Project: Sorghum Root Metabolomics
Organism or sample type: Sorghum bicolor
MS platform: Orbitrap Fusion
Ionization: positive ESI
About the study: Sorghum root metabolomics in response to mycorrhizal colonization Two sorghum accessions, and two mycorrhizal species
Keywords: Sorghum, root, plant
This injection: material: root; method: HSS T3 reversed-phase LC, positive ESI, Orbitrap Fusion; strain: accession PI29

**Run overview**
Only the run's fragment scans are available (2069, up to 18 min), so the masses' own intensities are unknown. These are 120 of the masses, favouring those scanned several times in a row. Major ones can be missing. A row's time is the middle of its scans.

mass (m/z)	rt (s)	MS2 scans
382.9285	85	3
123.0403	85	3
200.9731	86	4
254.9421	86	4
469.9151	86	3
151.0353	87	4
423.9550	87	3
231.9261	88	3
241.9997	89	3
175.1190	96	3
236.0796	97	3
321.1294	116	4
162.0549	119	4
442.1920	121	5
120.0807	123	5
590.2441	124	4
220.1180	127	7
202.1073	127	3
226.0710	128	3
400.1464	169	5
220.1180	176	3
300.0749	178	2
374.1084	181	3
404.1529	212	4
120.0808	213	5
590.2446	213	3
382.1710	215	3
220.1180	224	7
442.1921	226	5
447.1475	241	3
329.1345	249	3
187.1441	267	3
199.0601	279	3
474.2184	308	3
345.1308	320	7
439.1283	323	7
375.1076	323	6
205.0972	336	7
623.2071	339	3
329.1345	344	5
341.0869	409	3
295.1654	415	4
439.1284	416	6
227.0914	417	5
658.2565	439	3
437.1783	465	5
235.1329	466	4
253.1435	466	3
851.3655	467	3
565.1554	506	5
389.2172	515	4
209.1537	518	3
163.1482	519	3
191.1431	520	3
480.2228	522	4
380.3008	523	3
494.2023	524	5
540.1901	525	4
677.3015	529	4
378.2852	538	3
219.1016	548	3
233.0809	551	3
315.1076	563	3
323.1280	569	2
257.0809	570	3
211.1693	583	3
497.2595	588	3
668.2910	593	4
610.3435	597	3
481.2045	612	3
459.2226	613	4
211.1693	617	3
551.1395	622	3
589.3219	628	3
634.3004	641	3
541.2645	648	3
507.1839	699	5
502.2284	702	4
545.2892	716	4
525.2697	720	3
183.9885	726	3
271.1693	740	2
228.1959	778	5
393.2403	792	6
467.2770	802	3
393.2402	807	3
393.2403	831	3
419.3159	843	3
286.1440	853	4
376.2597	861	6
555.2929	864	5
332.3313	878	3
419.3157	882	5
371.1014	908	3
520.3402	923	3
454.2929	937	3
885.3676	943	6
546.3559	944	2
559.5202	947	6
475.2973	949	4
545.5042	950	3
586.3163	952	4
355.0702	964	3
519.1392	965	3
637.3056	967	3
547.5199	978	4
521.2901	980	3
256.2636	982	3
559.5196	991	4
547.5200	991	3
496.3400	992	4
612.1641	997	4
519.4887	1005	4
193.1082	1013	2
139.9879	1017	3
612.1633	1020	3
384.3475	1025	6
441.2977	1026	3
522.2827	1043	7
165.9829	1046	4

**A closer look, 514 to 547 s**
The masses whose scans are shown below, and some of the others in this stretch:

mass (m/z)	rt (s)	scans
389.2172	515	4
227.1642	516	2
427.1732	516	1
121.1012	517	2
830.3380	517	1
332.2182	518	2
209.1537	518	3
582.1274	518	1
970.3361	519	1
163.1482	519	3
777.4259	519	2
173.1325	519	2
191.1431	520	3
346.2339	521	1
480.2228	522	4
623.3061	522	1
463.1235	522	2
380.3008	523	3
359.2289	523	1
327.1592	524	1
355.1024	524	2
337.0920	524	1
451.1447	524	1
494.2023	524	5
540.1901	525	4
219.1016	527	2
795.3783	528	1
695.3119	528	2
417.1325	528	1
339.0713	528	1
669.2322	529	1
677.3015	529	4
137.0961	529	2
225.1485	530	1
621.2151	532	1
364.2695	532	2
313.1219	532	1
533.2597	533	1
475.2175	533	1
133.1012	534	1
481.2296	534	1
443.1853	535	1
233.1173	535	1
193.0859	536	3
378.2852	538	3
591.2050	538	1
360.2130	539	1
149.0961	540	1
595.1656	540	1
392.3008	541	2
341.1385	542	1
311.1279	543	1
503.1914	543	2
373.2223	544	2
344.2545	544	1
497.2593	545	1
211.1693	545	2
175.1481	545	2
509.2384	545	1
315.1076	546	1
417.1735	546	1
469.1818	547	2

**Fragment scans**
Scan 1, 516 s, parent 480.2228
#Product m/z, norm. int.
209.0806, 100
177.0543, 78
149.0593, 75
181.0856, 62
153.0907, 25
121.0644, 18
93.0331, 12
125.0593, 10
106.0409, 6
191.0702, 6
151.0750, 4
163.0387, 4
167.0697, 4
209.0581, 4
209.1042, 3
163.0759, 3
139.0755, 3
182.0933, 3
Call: C24H34NO9+; most likely C24H30O9 as [M+NH4]+. No structure assigned.
Peak formulas, by exact mass:
- 93.0331 C6H5O+
- 121.0644 C8H9O+
- 125.0593 C7H9O2+
- 149.0593 C9H9O2+
- 151.0750 C9H11O2+
- 153.0907 C9H13O2+
- 163.0387 C9H7O3+
- 167.0697 C9H11O3+
- 177.0543 C10H9O3+
- 181.0856 C10H13O3+
- 191.0702 C11H11O3+
- 209.0806 C11H13O4+

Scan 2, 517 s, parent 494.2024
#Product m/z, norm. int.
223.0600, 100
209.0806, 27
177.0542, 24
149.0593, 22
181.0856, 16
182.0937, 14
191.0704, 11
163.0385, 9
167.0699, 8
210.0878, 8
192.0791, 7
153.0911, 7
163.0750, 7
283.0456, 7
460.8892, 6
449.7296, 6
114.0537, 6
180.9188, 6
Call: C24H32NO10+; most likely C24H28O10 as [M+NH4]+. No structure assigned.
Possible structures for C24H28O10 [M+NH4]+ (probability):
- COc1cc(C(=O)C(COC(C)=O)Oc2c(OC)cc(C)cc2OC)cc(OC)c1OC(C)=O (8%)
- COc1cc(C(OC(C)=O)C(C)Oc2c(OC)cc(C=CC(=O)O)cc2OC)cc(OC)c1O (in silico) (4%)
- other (88%)
Peak formulas, by exact mass:
- 149.0593 C9H9O2+
- 153.0911 C9H13O2+
- 163.0385 C9H7O3+
- 163.0750 C10H11O2+
- 167.0699 C9H11O3+
- 177.0542 C10H9O3+
- 181.0856 C10H13O3+
- 182.0937 C10H14O3+•
- 191.0704 C11H11O3+
- 209.0806 C11H13O4+
- 223.0600 C11H11O5+

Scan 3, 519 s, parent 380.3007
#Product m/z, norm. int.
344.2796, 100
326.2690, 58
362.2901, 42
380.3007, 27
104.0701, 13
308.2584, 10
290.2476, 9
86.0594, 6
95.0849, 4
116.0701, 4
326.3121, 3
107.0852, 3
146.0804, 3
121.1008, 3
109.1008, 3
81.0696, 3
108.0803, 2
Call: C19H42NO6+; most likely C19H41NO6 as [M+H]+. No structure assigned.
Peak formulas, by exact mass:
- 86.0594 C4H8NO+
- 95.0849 C7H11+
- 104.0701 C4H10NO2+
- 290.2476 C19H32NO+
- 308.2584 C19H34NO2+
- 326.2690 C19H36NO3+
- 344.2796 C19H38NO4+
- 362.2901 C19H40NO5+
- 380.3007 C19H42NO6+ precursor

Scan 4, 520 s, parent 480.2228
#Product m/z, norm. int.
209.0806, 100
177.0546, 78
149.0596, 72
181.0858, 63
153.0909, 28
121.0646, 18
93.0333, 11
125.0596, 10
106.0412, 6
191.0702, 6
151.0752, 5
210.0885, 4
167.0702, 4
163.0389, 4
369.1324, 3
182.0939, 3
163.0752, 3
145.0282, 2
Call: C24H34NO9+; most likely C24H30O9 as [M+NH4]+. No structure assigned.
Peak formulas, by exact mass:
- 93.0333 C6H5O+
- 121.0646 C8H9O+
- 125.0596 C7H9O2+
- 149.0596 C9H9O2+
- 151.0752 C9H11O2+
- 153.0909 C9H13O2+
- 167.0702 C9H11O3+
- 177.0546 C10H9O3+
- 181.0858 C10H13O3+
- 191.0702 C11H11O3+
- 209.0806 C11H13O4+

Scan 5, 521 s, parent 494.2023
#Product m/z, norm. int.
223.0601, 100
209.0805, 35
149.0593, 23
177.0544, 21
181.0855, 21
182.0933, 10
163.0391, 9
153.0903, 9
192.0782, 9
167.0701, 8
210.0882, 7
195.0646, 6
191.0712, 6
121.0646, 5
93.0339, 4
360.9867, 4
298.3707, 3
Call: C24H32NO10+; most likely C24H28O10 as [M+NH4]+. No structure assigned.
Possible structures for C24H28O10 [M+NH4]+ (probability):
- COc1cc(C(=O)C(COC(C)=O)Oc2c(OC)cc(C)cc2OC)cc(OC)c1OC(C)=O (8%)
- COc1cc(C(OC(C)=O)C(C)Oc2c(OC)cc(C=CC(=O)O)cc2OC)cc(OC)c1O (in silico) (4%)
- other (88%)
Peak formulas, by exact mass:
- 121.0646 C8H9O+
- 149.0593 C9H9O2+
- 153.0903 C9H13O2+
- 163.0391 C9H7O3+
- 167.0701 C9H11O3+
- 177.0544 C10H9O3+
- 181.0855 C10H13O3+
- 182.0933 C10H14O3+•
- 195.0646 C10H11O4+
- 209.0805 C11H13O4+
- 223.0601 C11H11O5+

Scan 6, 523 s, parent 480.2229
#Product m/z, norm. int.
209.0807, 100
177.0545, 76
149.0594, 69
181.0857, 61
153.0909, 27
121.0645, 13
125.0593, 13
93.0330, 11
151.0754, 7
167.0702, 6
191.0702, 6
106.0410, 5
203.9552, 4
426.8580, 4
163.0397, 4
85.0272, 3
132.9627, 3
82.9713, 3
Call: C24H34NO9+; most likely C24H30O9 as [M+NH4]+. No structure assigned.
Peak formulas, by exact mass:
- 93.0330 C6H5O+
- 121.0645 C8H9O+
- 125.0593 C7H9O2+
- 149.0594 C9H9O2+
- 151.0754 C9H11O2+
- 153.0909 C9H13O2+
- 167.0702 C9H11O3+
- 177.0545 C10H9O3+
- 181.0857 C10H13O3+
- 191.0702 C11H11O3+
- 209.0807 C11H13O4+

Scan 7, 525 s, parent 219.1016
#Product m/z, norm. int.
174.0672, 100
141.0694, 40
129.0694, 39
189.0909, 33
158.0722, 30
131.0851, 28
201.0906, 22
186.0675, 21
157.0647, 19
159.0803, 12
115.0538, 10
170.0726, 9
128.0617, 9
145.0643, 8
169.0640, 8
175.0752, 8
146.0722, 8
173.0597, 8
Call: The ion is C13H15O3+.
Peak formulas, by exact mass:
- 115.0538 C9H7+
- 129.0694 C10H9+
- 131.0851 C10H11+
- 141.0694 C11H9+
- 145.0643 C10H9O+
- 157.0647 C11H9O+
- 158.0722 C11H10O+•
- 159.0803 C11H11O+
- 169.0640 C12H9O+
- 173.0597 C11H9O2+
- 174.0672 C11H10O2+•
- 175.0752 C11H11O2+
- 186.0675 C12H10O2+•
- 189.0909 C12H13O2+
- 201.0906 C13H13O2+

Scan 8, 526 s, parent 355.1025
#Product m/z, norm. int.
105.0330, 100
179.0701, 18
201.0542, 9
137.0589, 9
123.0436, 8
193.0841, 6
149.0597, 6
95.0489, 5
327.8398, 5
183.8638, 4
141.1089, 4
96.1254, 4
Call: The ion is C16H19O9+.
Peak formulas, by exact mass:
- 95.0489 C6H7O+
- 105.0330 C7H5O+
- 123.0436 C7H7O2+
- 137.0589 C8H9O2+
- 149.0597 C9H9O2+
- 179.0701 C10H11O3+
- 201.0542 C12H9O3+

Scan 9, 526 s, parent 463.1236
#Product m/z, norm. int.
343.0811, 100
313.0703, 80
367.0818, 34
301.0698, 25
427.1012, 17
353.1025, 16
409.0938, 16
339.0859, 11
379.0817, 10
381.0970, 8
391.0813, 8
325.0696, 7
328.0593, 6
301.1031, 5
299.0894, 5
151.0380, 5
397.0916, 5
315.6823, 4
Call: The ion is C22H23O11+. Class: Flavonoids.
Peak formulas, by exact mass:
- 151.0380 C8H7O3+
- 301.0698 C16H13O6+
- 313.0703 C17H13O6+
- 325.0696 C18H13O6+
- 339.0859 C19H15O6+
- 343.0811 C18H15O7+
- 391.0813 C22H15O7+
- 397.0916 C21H17O8+
- 427.1012 C22H19O9+

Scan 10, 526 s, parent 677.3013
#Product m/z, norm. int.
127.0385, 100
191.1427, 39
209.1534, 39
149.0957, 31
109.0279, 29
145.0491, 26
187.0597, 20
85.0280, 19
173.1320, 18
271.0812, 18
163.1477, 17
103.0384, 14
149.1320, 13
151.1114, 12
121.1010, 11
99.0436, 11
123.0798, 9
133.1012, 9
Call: C31H49O16+; most likely C31H48O16 as [M+H]+. No structure assigned.
Peak formulas, by exact mass:
- 85.0280 C4H5O2+
- 99.0436 C5H7O2+
- 103.0384 C4H7O3+
- 109.0279 C6H5O2+
- 121.1010 C9H13+
- 123.0798 C8H11O+
- 127.0385 C6H7O3+
- 133.1012 C10H13+
- 145.0491 C6H9O4+
- 149.0957 C10H13O+
- 149.1320 C11H17+
- 151.1114 C10H15O+
- 163.1477 C12H19+
- 173.1320 C13H17+
- 187.0597 C8H11O5+
- 191.1427 C13H19O+
- 209.1534 C13H21O2+
- 271.0812 C12H15O7+

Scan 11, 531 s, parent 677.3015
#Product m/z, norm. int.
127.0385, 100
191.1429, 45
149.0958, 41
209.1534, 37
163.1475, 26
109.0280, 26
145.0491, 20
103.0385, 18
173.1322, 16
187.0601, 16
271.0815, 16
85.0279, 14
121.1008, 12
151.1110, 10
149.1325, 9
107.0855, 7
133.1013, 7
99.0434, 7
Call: The ion is C31H49O16+.
Peak formulas, by exact mass:
- 85.0279 C4H5O2+
- 99.0434 C5H7O2+
- 103.0385 C4H7O3+
- 107.0855 C8H11+
- 109.0280 C6H5O2+
- 121.1008 C9H13+
- 127.0385 C6H7O3+
- 133.1013 C10H13+
- 145.0491 C6H9O4+
- 149.0958 C10H13O+
- 149.1325 C11H17+
- 151.1110 C10H15O+
- 163.1475 C12H19+
- 173.1322 C13H17+
- 187.0601 C8H11O5+
- 191.1429 C13H19O+
- 209.1534 C13H21O2+
- 271.0815 C12H15O7+

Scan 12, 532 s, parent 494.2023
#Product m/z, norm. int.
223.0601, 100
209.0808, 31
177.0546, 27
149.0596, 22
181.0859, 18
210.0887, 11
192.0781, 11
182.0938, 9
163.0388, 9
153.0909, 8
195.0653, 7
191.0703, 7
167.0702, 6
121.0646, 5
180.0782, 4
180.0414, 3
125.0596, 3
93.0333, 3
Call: C24H32NO10+; most likely C24H28O10 as [M+NH4]+. No structure assigned.
Possible structures for C24H28O10 [M+NH4]+ (probability):
- COc1cc(C(=O)C(COC(C)=O)Oc2c(OC)cc(C)cc2OC)cc(OC)c1OC(C)=O (8%)
- COc1cc(C(OC(C)=O)C(C)Oc2c(OC)cc(C=CC(=O)O)cc2OC)cc(OC)c1O (in silico) (4%)
- other (88%)
Peak formulas, by exact mass:
- 121.0646 C8H9O+
- 149.0596 C9H9O2+
- 153.0909 C9H13O2+
- 163.0388 C9H7O3+
- 167.0702 C9H11O3+
- 177.0546 C10H9O3+
- 181.0859 C10H13O3+
- 191.0703 C11H11O3+
- 192.0781 C11H12O3+•
- 195.0653 C10H11O4+
- 209.0808 C11H13O4+
- 210.0887 C11H14O4+•
- 223.0601 C11H11O5+

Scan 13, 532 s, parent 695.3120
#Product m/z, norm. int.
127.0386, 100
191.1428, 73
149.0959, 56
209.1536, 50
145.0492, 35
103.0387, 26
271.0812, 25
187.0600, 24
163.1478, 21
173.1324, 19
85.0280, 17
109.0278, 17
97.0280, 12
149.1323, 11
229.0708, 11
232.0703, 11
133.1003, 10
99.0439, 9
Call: C31H51O17+; most likely C31H50O17 as [M+H]+. No structure assigned. Class: Saccharolipids.
Peak formulas, by exact mass:
- 85.0280 C4H5O2+
- 97.0280 C5H5O2+
- 99.0439 C5H7O2+
- 103.0387 C4H7O3+
- 109.0278 C6H5O2+
- 127.0386 C6H7O3+
- 133.1003 C10H13+
- 145.0492 C6H9O4+
- 149.0959 C10H13O+
- 149.1323 C11H17+
- 163.1478 C12H19+
- 173.1324 C13H17+
- 187.0600 C8H11O5+
- 191.1428 C13H19O+
- 209.1536 C13H21O2+
- 229.0708 C10H13O6+
- 271.0812 C12H15O7+

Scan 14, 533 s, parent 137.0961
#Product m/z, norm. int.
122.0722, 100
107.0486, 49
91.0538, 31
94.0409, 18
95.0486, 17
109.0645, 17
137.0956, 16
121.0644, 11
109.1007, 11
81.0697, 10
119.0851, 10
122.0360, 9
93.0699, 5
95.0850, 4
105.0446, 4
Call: The ion is C9H13O+. Possibly formed in the source.
Peak formulas, by exact mass:
- 81.0697 C6H9+
- 91.0538 C7H7+
- 93.0699 C7H9+
- 94.0409 C6H6O+•
- 95.0486 C6H7O+
- 95.0850 C7H11+
- 107.0486 C7H7O+
- 109.0645 C7H9O+
- 109.1007 C8H13+
- 119.0851 C9H11+
- 121.0644 C8H9O+
- 122.0722 C8H10O+•
- 137.0956 C9H13O+ precursor

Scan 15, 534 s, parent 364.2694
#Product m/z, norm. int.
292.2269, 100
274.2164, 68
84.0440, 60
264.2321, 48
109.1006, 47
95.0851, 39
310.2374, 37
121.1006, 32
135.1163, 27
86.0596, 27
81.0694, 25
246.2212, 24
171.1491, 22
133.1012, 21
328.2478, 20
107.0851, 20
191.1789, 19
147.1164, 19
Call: C18H38NO6+; most likely C18H37NO6 as [M+H]+. No structure assigned.
Possible structures for C18H37NO6 [M+H]+ (probability):
- OCCCC(O)CCCCCCCCC(O)C1NC(CO)C(O)C1O (23%)
- OCCCCC(O)CCCCCCCC(O)C1NC(CO)C(O)C1O (in silico) (6%)
- OCCCC(O)C(O)CCCCCCCCC1NC(CO)C(O)C1O (4%)
- other (67%)
Peak formulas, by exact mass:
- 81.0694 C6H9+
- 84.0440 C4H6NO+
- 86.0596 C4H8NO+
- 95.0851 C7H11+
- 107.0851 C8H11+
- 109.1006 C8H13+
- 121.1006 C9H13+
- 133.1012 C10H13+
- 135.1163 C10H15+
- 147.1164 C11H15+
- 191.1789 C14H23+
- 246.2212 C17H28N+
- 264.2321 C17H30NO+
- 274.2164 C18H28NO+
- 292.2269 C18H30NO2+
- 310.2374 C18H32NO3+
- 328.2478 C18H34NO4+

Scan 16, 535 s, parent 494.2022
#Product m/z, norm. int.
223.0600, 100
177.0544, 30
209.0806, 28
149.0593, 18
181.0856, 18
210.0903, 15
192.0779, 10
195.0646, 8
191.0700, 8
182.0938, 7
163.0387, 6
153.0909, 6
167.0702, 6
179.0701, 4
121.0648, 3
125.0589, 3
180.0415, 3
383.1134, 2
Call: C24H32NO10+; most likely C24H28O10 as [M+NH4]+. No structure assigned.
Possible structures for C24H28O10 [M+NH4]+ (probability):
- COc1cc(C(=O)C(COC(C)=O)Oc2c(OC)cc(C)cc2OC)cc(OC)c1OC(C)=O (8%)
- COc1cc(C(OC(C)=O)C(C)Oc2c(OC)cc(C=CC(=O)O)cc2OC)cc(OC)c1O (in silico) (4%)
- other (88%)
Peak formulas, by exact mass:
- 149.0593 C9H9O2+
- 153.0909 C9H13O2+
- 163.0387 C9H7O3+
- 167.0702 C9H11O3+
- 177.0544 C10H9O3+
- 181.0856 C10H13O3+
- 191.0700 C11H11O3+
- 192.0779 C11H12O3+•
- 195.0646 C10H11O4+
- 209.0806 C11H13O4+
- 210.0903 C14H12NO+
- 223.0600 C11H11O5+

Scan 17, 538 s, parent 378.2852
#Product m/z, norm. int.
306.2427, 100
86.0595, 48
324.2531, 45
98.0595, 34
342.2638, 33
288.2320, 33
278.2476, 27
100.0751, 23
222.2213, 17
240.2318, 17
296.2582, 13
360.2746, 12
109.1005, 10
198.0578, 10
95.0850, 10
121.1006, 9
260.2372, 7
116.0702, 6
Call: The ion is C19H40NO6+.
Peak formulas, by exact mass:
- 86.0595 C4H8NO+
- 95.0850 C7H11+
- 98.0595 C5H8NO+
- 100.0751 C5H10NO+
- 109.1005 C8H13+
- 116.0702 C5H10NO2+
- 121.1006 C9H13+
- 240.2318 C15H30NO+
- 260.2372 C18H30N+
- 278.2476 C18H32NO+
- 288.2320 C19H30NO+
- 296.2582 C18H34NO2+
- 306.2427 C19H32NO2+
- 324.2531 C19H34NO3+
- 342.2638 C19H36NO4+

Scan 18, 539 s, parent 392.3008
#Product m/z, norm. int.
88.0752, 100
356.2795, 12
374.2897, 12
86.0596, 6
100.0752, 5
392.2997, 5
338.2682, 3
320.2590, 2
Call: C20H42NO6+; most likely C20H41NO6 as [M+H]+. No structure assigned.
Peak formulas, by exact mass:
- 86.0596 C4H8NO+
- 88.0752 C4H10NO+
- 100.0752 C5H10NO+
- 356.2795 C20H38NO4+
- 374.2897 C20H40NO5+
- 392.2997 C20H42NO6+ precursor

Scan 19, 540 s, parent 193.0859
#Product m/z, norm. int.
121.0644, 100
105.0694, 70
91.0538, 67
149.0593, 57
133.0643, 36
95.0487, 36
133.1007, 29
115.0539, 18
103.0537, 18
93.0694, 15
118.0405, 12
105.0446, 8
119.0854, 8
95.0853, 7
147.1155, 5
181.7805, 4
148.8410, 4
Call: The ion is C11H13O3+.
Peak formulas, by exact mass:
- 91.0538 C7H7+
- 93.0694 C7H9+
- 95.0487 C6H7O+
- 95.0853 C7H11+
- 103.0537 C8H7+
- 105.0694 C8H9+
- 115.0539 C9H7+
- 118.0405 C8H6O+•
- 119.0854 C9H11+
- 121.0644 C8H9O+
- 133.0643 C9H9O+
- 149.0593 C9H9O2+

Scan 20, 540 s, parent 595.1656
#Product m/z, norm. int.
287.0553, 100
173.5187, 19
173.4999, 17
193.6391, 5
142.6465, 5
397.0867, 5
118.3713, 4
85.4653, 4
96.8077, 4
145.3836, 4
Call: The ion is C27H31O15+. This scan alone may not settle the call.

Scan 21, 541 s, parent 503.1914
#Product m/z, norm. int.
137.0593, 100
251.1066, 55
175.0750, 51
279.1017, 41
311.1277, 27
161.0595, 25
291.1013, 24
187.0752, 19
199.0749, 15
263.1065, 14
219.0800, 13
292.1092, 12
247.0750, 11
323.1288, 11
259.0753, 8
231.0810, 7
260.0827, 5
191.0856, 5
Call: C26H32O11, seen as [M+H-H2O]+. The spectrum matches Dehydrodiconiferyl alcohol 4-O-beta-D-glucopyranoside, c1c(C=CCO)cc2c(c1OC)OC(c1ccc(OC3OC(CO)C(O)C(O)C3O)c(OC)c1)C2CO (MSI level 2). Regioisomers cannot be ruled out by MS2. Compound class: Phenylpropanoids and polyketides > 2-arylbenzofuran flavonoids.
Peak formulas, by exact mass:
- 137.0593 C8H9O2+
- 161.0595 C10H9O2+
- 175.0750 C11H11O2+
- 187.0752 C12H11O2+
- 191.0856 C15H11+
- 199.0749 C13H11O2+
- 219.0800 C16H11O+
- 247.0750 C17H11O2+
- 251.1066 C17H15O2+
- 259.0753 C18H11O2+
- 263.1065 C18H15O2+
- 279.1017 C18H15O3+
- 291.1013 C19H15O3+
- 292.1092 C19H16O3+•
- 311.1277 C19H19O4+

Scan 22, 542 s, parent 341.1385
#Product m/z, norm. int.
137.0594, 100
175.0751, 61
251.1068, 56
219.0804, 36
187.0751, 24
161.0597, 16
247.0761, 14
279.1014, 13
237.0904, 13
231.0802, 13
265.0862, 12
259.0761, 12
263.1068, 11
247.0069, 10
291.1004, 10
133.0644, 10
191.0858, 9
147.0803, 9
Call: The ion is C20H21O5+.
Possible structures for C20H22O6 [M+H-H2O]+ (probability):
- Dehydrodiconiferyl alcohol, COc1cc(C2Oc3c(OC)cc(C=CCO)cc3C2CO)ccc1O (9%)
- COc1cc(C2Oc3cc(C=CCO)cc(OC)c3C2CO)ccc1O (3%)
- other (88%)
Peak formulas, by exact mass:
- 133.0644 C9H9O+
- 137.0594 C8H9O2+
- 147.0803 C10H11O+
- 161.0597 C10H9O2+
- 175.0751 C11H11O2+
- 187.0751 C12H11O2+
- 191.0858 C15H11+
- 219.0804 C16H11O+
- 231.0802 C17H11O+
- 237.0904 C16H13O2+
- 251.1068 C17H15O2+
- 263.1068 C18H15O2+
- 279.1014 C18H15O3+
- 291.1004 C19H15O3+

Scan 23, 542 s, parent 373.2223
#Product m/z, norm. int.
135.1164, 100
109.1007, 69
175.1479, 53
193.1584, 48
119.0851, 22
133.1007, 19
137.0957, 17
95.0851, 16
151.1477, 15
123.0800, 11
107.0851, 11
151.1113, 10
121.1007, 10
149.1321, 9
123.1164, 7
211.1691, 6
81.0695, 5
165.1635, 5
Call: C19H33O7+; most likely C19H32O7 as [M+H]+. No structure assigned. Class: Fatty Acyls.
Possible structures for C19H32O7 [M+H]+ (probability):
- CC1=CC(=O)CC(C)(C)C1CCC(C)OC1OC(CO)C(O)C(O)C1O (12%)
- other (88%)
Peak formulas, by exact mass:
- 81.0695 C6H9+
- 95.0851 C7H11+
- 107.0851 C8H11+
- 109.1007 C8H13+
- 119.0851 C9H11+
- 121.1007 C9H13+
- 123.0800 C8H11O+
- 123.1164 C9H15+
- 133.1007 C10H13+
- 135.1164 C10H15+
- 137.0957 C9H13O+
- 149.1321 C11H17+
- 151.1113 C10H15O+
- 151.1477 C11H19+
- 165.1635 C12H21+
- 175.1479 C13H19+
- 193.1584 C13H21O+
- 211.1691 C13H23O2+

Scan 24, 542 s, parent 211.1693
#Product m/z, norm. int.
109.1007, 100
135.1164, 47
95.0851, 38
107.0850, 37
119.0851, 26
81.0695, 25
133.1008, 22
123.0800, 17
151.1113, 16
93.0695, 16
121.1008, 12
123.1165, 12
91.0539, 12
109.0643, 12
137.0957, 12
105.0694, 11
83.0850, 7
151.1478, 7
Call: The ion is C13H23O2+.
Peak formulas, by exact mass:
- 81.0695 C6H9+
- 83.0850 C6H11+
- 91.0539 C7H7+
- 93.0695 C7H9+
- 95.0851 C7H11+
- 105.0694 C8H9+
- 107.0850 C8H11+
- 109.0643 C7H9O+
- 109.1007 C8H13+
- 121.1008 C9H13+
- 123.0800 C8H11O+
- 123.1165 C9H15+
- 133.1008 C10H13+
- 135.1164 C10H15+
- 137.0957 C9H13O+
- 151.1113 C10H15O+
- 151.1478 C11H19+

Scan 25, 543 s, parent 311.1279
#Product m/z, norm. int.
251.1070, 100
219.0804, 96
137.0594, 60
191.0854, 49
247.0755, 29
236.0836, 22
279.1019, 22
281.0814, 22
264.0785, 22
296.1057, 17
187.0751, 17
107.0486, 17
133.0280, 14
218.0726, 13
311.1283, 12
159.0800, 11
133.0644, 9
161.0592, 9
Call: The ion is C19H19O4+.
Peak formulas, by exact mass:
- 107.0486 C7H7O+
- 133.0280 C8H5O2+
- 133.0644 C9H9O+
- 137.0594 C8H9O2+
- 159.0800 C11H11O+
- 161.0592 C10H9O2+
- 187.0751 C12H11O2+
- 191.0854 C15H11+
- 218.0726 C16H10O+•
- 219.0804 C16H11O+
- 247.0755 C17H11O2+
- 311.1283 C19H19O4+ precursor

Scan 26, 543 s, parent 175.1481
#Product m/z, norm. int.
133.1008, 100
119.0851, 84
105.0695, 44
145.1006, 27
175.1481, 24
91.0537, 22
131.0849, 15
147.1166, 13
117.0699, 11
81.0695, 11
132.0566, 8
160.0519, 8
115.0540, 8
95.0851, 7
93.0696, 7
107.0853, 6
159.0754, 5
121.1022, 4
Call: The ion is C13H19+.
Peak formulas, by exact mass:
- 81.0695 C6H9+
- 91.0537 C7H7+
- 93.0696 C7H9+
- 95.0851 C7H11+
- 105.0695 C8H9+
- 107.0853 C8H11+
- 117.0699 C9H9+
- 119.0851 C9H11+
- 131.0849 C10H11+
- 133.1008 C10H13+
- 145.1006 C11H13+
- 147.1166 C11H15+
- 175.1481 C13H19+ precursor

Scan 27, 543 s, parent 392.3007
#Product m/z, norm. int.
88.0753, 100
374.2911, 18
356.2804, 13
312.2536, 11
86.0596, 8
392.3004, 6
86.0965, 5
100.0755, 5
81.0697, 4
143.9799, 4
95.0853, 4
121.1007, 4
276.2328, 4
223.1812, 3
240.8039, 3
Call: C20H42NO6+; most likely C20H41NO6 as [M+H]+. No structure assigned.
Peak formulas, by exact mass:
- 81.0697 C6H9+
- 86.0596 C4H8NO+
- 86.0965 C5H12N+
- 88.0753 C4H10NO+
- 100.0755 C5H10NO+
- 392.3004 C20H42NO6+ precursor

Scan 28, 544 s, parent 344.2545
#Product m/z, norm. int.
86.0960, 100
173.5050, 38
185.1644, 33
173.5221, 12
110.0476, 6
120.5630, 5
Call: Ion formula probably C17H34N3O4+.
Possible structures for C17H33N3O4 [M+H]+ (probability):
- Ile-Val-Ile, CCC(C)C(N)C(=O)NC(C(=O)NC(C(=O)O)C(C)CC)C(C)C (5%)
- Ile-Ile-Val, CCC(C)C(N)C(=O)NC(C(=O)NC(C(=O)O)C(C)C)C(C)CC (4%)
- Leu-Val-Ile, CCC(C)C(NC(=O)C(NC(=O)C(N)CC(C)C)C(C)C)C(=O)O (3%)
- Leu-Val-Leu, CC(C)CC(N)C(=O)NC(C(=O)NC(CC(C)C)C(=O)O)C(C)C (3%)
- other (85%)
Peak formulas, by exact mass:
- 86.0960 C5H12N+
- 185.1644 C10H21N2O+

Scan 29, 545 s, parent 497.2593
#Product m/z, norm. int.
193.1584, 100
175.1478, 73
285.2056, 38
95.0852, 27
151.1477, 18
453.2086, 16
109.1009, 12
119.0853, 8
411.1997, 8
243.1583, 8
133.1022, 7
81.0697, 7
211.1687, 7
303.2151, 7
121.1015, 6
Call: C22H41O12+; most likely C22H40O12 as [M+H]+. No structure assigned. Class: Fatty Acyls.
Peak formulas, by exact mass:
- 81.0697 C6H9+
- 95.0852 C7H11+
- 109.1009 C8H13+
- 119.0853 C9H11+
- 121.1015 C9H13+
- 151.1477 C11H19+
- 175.1478 C13H19+
- 193.1584 C13H21O+
- 211.1687 C13H23O2+
- 243.1583 C13H23O4+
- 285.2056 C16H29O4+
- 303.2151 C16H31O5+
- 411.1997 C21H31O8+

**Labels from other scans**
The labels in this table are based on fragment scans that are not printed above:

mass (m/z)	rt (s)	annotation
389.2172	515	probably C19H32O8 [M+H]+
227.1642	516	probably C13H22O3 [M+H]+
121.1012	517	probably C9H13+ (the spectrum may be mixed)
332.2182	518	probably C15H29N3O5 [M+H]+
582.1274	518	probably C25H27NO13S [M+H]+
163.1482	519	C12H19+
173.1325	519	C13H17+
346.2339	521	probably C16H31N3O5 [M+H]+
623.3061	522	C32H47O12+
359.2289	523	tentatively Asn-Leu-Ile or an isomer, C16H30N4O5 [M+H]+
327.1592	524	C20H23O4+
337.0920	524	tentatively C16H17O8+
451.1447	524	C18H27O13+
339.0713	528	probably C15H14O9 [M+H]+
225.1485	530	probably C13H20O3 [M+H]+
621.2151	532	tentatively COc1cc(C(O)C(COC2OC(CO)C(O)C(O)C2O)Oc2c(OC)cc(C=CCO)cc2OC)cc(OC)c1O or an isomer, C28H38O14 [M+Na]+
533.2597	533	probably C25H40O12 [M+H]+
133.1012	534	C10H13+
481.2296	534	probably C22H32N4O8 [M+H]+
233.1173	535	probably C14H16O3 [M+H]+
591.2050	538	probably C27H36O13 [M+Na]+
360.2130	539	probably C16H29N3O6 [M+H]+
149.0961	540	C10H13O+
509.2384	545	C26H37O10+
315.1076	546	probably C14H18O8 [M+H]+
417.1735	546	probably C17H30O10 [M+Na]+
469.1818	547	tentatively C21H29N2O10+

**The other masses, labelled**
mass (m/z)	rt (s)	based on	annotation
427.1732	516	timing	probably [M+K]+ of the molecule that gives 389.2172 (C19H32O8)
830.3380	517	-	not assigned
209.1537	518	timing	probably [M+H-H2O]+ of the molecule that gives 227.1642 (C13H22O3)
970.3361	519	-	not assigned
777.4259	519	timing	probably [2M+H]+ of the molecule that gives 389.2172 (C19H32O8)
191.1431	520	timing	probably [M+H-2H2O]+ of the molecule that gives 227.1642 (C13H22O3)
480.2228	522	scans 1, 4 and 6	probably C24H30O9 [M+NH4]+
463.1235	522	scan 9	C22H23O11+
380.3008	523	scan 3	probably C19H41NO6 [M+H]+
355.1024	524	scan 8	C16H19O9+
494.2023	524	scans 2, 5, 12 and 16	probably C24H28O10 [M+NH4]+
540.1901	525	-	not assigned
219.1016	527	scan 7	C13H15O3+
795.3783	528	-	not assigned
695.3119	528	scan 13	probably C31H50O17 [M+H]+
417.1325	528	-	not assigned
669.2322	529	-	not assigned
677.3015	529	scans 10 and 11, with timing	probably [M+H-H2O]+ of the molecule that gives 695.3119 (C31H50O17)
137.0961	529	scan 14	C9H13O+
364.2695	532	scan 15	probably C18H37NO6 [M+H]+
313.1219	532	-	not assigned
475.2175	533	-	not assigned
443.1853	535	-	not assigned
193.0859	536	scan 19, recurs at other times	C11H13O3+ (perhaps background, or a peak's tail)
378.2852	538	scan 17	C19H40NO6+
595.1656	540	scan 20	probably C27H31O15+
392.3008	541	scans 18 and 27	probably C20H41NO6 [M+H]+
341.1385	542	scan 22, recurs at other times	C20H21O5+ (perhaps background, or a peak's tail)
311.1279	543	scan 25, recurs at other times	C19H19O4+ (perhaps background, or a peak's tail)
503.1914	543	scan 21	putatively Dehydrodiconiferyl alcohol 4-O-beta-D-glucopyranoside or an isomer, C26H32O11 [M+H-H2O]+
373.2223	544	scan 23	probably C19H32O7 [M+H]+
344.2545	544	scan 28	tentatively C17H34N3O4+
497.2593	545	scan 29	probably C22H40O12 [M+H]+
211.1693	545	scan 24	C13H23O2+
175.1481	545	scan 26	C13H19+

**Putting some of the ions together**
- At 515 s, 3 masses probably come from one molecule, C19H32O8: 389.2172 [M+H]+, 427.1732 [M+K]+ and 777.4259 [2M+H]+.
- At 516 s, 3 masses probably come from one molecule, C13H22O3: 227.1642 [M+H]+, 209.1537 [M+H-H2O]+ and 191.1431 [M+H-2H2O]+.
- At 528 s, 2 masses probably come from one molecule, C31H50O17: 695.3119 [M+H]+ and 677.3015 [M+H-H2O]+.